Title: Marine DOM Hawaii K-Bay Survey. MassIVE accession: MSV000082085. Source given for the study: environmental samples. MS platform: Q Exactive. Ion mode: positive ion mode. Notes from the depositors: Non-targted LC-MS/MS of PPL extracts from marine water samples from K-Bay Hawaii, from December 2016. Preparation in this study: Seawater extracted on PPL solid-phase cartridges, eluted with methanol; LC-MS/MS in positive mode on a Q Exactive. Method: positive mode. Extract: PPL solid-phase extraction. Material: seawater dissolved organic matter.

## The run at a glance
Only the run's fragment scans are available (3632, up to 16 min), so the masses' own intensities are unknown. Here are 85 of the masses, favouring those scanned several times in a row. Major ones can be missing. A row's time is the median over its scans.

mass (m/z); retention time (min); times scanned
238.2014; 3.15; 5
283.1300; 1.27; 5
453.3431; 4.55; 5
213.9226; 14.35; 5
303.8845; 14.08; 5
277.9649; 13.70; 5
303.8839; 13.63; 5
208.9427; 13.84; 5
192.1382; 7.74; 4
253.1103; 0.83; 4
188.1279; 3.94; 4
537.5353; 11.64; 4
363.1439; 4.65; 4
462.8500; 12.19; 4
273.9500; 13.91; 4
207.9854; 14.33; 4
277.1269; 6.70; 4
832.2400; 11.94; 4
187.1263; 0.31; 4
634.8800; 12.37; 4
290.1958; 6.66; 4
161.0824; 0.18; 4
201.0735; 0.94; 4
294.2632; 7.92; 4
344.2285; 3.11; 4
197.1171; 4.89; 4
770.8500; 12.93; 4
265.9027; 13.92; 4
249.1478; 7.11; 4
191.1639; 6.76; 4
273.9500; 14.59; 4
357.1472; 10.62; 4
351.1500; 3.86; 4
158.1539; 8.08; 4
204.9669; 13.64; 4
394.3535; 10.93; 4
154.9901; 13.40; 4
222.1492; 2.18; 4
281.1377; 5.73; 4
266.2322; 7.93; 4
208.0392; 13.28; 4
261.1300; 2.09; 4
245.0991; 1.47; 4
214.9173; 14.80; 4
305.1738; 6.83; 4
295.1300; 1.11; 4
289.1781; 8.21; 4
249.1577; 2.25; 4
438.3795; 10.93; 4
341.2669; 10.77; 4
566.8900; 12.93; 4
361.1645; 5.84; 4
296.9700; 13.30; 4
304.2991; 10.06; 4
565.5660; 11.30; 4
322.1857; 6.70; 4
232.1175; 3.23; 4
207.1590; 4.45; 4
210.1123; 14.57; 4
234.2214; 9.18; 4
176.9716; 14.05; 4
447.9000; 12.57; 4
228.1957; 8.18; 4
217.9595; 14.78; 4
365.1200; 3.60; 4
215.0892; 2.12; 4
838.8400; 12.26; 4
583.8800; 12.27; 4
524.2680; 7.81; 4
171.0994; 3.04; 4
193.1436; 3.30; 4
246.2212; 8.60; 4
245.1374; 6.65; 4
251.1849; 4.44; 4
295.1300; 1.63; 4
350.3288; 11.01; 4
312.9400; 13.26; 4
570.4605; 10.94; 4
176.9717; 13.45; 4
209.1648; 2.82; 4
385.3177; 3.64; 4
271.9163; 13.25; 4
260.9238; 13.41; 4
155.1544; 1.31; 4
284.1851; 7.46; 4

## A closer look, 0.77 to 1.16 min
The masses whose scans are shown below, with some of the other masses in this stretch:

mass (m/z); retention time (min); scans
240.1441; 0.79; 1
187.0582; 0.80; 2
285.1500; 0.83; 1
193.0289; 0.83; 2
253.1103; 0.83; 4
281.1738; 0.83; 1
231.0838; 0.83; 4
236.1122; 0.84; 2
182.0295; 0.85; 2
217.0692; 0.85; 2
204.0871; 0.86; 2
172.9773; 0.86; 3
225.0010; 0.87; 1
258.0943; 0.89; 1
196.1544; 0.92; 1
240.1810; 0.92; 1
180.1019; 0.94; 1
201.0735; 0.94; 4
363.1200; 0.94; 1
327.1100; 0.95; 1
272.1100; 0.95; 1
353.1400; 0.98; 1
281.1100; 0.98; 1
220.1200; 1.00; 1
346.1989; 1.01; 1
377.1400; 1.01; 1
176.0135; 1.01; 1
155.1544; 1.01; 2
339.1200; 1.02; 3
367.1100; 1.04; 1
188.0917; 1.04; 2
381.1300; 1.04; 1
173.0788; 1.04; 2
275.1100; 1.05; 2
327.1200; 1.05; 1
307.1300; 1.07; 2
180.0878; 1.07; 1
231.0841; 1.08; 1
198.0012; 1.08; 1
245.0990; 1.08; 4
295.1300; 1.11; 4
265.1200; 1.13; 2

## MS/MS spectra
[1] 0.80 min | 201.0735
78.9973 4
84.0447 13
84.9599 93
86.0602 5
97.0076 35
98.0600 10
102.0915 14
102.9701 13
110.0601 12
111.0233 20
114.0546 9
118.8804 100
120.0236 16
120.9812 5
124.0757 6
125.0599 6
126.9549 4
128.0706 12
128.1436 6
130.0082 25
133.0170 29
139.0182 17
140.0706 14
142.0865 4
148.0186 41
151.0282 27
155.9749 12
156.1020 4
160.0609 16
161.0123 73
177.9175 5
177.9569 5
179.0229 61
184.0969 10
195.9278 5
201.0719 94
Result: Likely calcium adduct ion: CaC7H17N2S+. (p = 0.51)

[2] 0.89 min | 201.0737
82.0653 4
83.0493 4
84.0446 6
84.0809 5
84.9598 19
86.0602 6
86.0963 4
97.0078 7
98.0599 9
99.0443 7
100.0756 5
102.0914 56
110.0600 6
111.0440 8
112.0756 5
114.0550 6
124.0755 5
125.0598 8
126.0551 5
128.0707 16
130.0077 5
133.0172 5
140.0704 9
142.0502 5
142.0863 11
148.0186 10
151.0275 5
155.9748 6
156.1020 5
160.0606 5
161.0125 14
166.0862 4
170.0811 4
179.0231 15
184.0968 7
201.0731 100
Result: Best ion formula, uncertain: C7H14NaO5+. This spectrum alone may not be enough to confirm it. Much of the strong signal is not assigned to this ion.

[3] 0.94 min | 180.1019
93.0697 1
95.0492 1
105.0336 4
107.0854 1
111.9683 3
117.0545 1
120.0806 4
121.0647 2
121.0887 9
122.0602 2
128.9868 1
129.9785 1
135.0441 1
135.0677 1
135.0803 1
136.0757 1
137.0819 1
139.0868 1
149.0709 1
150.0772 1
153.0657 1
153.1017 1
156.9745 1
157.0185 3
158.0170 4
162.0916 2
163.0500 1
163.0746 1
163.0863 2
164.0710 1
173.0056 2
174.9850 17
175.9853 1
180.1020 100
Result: Neutral losses: H2O to 162.0916, C2H4O2 to 120.0806. Assigned ions: 162.0916 C10H12NO+, 121.0647 C8H9O+, 120.0806 C8H10N+, 105.0336 C7H5O+. Likely formula C10H13NO2 ([M+H]+, ion C10H14NO2+).

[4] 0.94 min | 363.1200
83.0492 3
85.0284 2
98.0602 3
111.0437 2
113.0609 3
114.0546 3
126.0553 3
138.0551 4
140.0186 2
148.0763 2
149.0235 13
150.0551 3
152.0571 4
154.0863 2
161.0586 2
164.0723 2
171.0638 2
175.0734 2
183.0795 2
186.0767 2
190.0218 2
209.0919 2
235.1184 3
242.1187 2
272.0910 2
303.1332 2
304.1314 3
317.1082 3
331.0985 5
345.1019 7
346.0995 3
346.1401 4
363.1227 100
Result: Fragments with one fitting formula: 114.0546 C5H8NO2+, 113.0609 C6H9O2+, 85.0284 C4H5O2+.

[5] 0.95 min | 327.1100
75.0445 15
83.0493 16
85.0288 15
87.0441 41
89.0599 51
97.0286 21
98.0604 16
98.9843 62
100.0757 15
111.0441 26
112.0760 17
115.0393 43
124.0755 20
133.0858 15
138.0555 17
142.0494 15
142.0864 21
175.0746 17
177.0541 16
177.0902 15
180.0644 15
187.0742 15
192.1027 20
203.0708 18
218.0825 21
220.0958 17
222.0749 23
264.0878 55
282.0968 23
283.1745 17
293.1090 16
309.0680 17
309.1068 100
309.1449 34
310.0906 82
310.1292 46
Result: Fragments with one fitting formula: 142.0494 C6H8NO3+, 138.0555 C7H8NO2+, 115.0393 C5H7O3+, 89.0599 C4H9O2+, 87.0441 C4H7O2+.

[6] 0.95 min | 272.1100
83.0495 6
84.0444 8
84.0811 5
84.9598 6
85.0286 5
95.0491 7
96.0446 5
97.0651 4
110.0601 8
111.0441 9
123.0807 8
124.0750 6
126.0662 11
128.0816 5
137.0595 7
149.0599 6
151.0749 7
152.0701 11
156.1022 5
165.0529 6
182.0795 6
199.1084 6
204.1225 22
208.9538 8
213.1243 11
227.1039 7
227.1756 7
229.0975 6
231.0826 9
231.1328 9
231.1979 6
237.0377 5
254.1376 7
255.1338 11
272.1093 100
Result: Fragments with one fitting formula: 85.0286 C4H5O2+, 84.0811 C5H10N+, 84.0444 C4H6NO+.

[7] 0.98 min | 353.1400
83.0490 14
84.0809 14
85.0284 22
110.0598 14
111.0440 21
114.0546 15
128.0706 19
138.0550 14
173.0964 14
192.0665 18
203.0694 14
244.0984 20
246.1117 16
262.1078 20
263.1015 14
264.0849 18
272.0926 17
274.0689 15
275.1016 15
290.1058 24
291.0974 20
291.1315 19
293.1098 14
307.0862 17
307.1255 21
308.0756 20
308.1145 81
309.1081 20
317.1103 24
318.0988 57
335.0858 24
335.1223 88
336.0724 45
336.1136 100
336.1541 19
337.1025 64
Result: Neutral losses: NH3 to 336.1136. Fragments with one fitting formula: 114.0546 C5H8NO2+, 85.0284 C4H5O2+, 84.0809 C5H10N+.

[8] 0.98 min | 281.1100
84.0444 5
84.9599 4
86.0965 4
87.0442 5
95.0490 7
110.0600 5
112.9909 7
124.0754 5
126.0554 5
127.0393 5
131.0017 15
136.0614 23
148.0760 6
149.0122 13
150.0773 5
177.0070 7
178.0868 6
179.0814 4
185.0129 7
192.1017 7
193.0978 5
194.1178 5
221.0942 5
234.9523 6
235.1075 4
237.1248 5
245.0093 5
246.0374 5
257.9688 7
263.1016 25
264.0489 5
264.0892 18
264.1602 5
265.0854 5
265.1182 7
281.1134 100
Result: Fragments with one fitting formula: 87.0442 C4H7O2+, 86.0965 C5H12N+, 84.0444 C4H6NO+.

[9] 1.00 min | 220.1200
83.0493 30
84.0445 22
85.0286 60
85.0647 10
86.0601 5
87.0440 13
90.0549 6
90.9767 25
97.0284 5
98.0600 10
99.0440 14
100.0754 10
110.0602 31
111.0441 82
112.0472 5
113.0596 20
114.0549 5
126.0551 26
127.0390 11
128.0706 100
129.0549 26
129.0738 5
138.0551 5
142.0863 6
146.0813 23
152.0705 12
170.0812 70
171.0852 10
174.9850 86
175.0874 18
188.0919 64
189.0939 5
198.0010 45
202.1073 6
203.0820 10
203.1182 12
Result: Fragments with one fitting formula: 146.0813 C6H12NO3+, 86.0601 C4H8NO+, 85.0286 C4H5O2+, 84.0445 C4H6NO+.

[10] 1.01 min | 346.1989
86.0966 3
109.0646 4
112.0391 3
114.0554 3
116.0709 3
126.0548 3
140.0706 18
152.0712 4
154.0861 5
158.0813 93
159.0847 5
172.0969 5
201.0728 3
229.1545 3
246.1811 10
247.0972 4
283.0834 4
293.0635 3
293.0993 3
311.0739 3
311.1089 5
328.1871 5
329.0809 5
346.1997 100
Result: Peaks explained: 158.0813 C7H12NO3+, 140.0706 C7H10NO2+. Likely formula C15H27N3O6 ([M+H]+, ion C15H28N3O6+). (p = 0.94). Class: Carboxylic acids and derivatives.
Ranked candidates for C15H27N3O6 [M+H]+:
O=C(O)CCC(=O)NCCCCNCCCNC(=O)CCC(=O)O (in silico) 22%
none of these 78%

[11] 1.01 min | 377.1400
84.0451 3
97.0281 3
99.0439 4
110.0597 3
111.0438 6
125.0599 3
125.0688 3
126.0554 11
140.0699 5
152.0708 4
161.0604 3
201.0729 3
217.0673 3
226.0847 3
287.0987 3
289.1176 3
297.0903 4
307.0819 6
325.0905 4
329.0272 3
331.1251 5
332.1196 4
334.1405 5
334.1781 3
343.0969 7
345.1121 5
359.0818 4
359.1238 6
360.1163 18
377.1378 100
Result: Neutral losses: CH3NO to 332.1196. Fragments with one fitting formula: 84.0451 C4H6NO+.

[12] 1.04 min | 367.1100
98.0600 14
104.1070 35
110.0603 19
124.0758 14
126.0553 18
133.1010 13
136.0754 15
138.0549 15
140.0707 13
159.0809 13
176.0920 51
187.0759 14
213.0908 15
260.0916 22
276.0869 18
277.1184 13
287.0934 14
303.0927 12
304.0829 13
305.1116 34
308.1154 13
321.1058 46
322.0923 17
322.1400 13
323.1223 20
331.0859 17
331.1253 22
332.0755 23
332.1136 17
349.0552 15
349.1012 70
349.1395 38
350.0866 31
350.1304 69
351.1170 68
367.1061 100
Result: Reads as metal adduct ion. (p = 0.55)

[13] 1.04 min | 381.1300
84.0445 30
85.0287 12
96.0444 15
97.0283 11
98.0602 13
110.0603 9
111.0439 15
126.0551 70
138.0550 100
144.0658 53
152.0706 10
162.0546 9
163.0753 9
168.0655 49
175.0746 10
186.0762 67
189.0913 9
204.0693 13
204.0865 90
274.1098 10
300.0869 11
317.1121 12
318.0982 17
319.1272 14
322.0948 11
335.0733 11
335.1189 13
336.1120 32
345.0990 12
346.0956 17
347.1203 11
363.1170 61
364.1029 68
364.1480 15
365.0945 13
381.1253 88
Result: Neutral losses: NH3 to 364.1029. Formula candidates: C17H21N2O8+ 0.70. If right, neutral C17H20N2O8, [M+H]+. Assuming C17H21N2O8+: fragment formulas: 204.0865 C8H14NO5+, 138.0550 C7H8NO2+, 126.0551 C6H8NO2+.

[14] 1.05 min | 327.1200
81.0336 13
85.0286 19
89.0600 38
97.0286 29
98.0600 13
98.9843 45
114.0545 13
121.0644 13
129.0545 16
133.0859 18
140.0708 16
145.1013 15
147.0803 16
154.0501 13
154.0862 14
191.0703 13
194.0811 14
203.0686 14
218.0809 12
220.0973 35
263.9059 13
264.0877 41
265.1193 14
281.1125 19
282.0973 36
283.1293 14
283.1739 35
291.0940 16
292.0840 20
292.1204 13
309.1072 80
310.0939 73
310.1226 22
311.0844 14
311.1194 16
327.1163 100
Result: Neutral losses: NH3 to 310.0939, H2O + NH3 to 292.0840, CO2 to 283.1293, CH3NO to 282.0973. Fragments with one fitting formula: 145.1013 C11H13+, 114.0545 C5H8NO2+, 89.0600 C4H9O2+, 85.0286 C4H5O2+.

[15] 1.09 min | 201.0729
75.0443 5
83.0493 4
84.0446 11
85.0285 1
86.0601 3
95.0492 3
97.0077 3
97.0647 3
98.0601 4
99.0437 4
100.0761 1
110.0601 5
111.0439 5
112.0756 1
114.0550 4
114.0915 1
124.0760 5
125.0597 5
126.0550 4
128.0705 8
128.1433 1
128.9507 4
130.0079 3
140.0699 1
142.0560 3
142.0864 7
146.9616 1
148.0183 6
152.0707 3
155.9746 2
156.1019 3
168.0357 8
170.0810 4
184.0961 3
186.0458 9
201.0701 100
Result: Fragments with one fitting formula: 84.0446 C4H6NO+, 75.0443 C3H7O2+.

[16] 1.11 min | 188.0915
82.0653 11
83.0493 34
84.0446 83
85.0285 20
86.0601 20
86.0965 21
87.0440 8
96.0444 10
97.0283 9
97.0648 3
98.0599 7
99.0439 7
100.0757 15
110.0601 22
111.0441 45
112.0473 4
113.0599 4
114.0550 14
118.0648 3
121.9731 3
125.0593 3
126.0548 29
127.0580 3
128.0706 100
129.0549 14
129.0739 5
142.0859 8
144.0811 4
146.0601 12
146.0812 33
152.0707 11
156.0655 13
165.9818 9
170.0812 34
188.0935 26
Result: Assigned product ions: 128.0706 C6H10NO2+, 84.0446 C4H6NO+. Ion formula C8H14NO4+; adduct and structure open. (p = 0.92)

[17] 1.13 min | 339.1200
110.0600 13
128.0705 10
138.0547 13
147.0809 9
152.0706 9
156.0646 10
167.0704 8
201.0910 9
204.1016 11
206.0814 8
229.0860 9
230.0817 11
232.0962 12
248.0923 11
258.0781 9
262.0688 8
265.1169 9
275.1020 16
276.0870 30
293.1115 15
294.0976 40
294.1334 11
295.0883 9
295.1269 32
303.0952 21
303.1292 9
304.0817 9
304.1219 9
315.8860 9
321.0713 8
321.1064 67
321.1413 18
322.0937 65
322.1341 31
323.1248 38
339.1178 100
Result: Neutral losses: NH3 to 322.0937, H2O + NH3 to 304.0817, CH3NO to 294.0976. Formula candidates: C15H19N2O7+ 0.46.

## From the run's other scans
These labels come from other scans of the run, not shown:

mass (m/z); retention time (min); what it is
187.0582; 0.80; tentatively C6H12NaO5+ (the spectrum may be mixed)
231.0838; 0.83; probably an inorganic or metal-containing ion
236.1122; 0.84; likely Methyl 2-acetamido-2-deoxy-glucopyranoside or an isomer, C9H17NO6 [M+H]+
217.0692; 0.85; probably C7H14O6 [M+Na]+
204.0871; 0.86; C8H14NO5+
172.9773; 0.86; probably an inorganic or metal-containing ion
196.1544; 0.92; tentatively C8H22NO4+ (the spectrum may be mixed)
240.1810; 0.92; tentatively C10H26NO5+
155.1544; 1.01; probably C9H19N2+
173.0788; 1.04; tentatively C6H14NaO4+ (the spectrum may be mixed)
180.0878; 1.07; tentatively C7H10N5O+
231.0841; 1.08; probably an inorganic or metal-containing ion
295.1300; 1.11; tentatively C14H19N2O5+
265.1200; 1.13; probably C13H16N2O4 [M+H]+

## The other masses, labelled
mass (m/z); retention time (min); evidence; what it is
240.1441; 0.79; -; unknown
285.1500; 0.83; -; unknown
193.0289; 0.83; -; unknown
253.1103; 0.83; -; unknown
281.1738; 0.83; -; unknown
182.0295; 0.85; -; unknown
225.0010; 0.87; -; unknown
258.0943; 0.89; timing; probably [M+Na]+ of the molecule that gives 236.1122 (likely Methyl 2-acetamido-2-deoxy-glucopyranoside or an isomer)
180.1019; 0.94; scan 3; probably C10H13NO2 [M+H]+
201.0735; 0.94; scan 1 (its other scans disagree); probably a calcium adduct ion
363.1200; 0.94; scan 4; unknown
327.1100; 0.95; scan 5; unknown
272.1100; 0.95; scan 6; unknown
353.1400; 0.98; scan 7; unknown
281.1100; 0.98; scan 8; unknown
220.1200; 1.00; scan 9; unknown
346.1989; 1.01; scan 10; probably C15H27N3O6 [M+H]+
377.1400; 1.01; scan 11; unknown
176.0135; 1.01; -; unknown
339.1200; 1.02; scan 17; unknown
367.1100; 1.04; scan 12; probably a metal adduct ion
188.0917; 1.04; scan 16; C8H14NO4+
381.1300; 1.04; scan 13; unknown
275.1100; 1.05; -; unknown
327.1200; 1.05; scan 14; unknown
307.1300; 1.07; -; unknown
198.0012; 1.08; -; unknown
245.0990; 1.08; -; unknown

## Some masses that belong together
- At 0.84 min, 2 masses probably come from one molecule, likely Methyl 2-acetamido-2-deoxy-glucopyranoside or an isomer (C9H17NO6): 236.1122 [M+H]+ and 258.0943 [M+Na]+.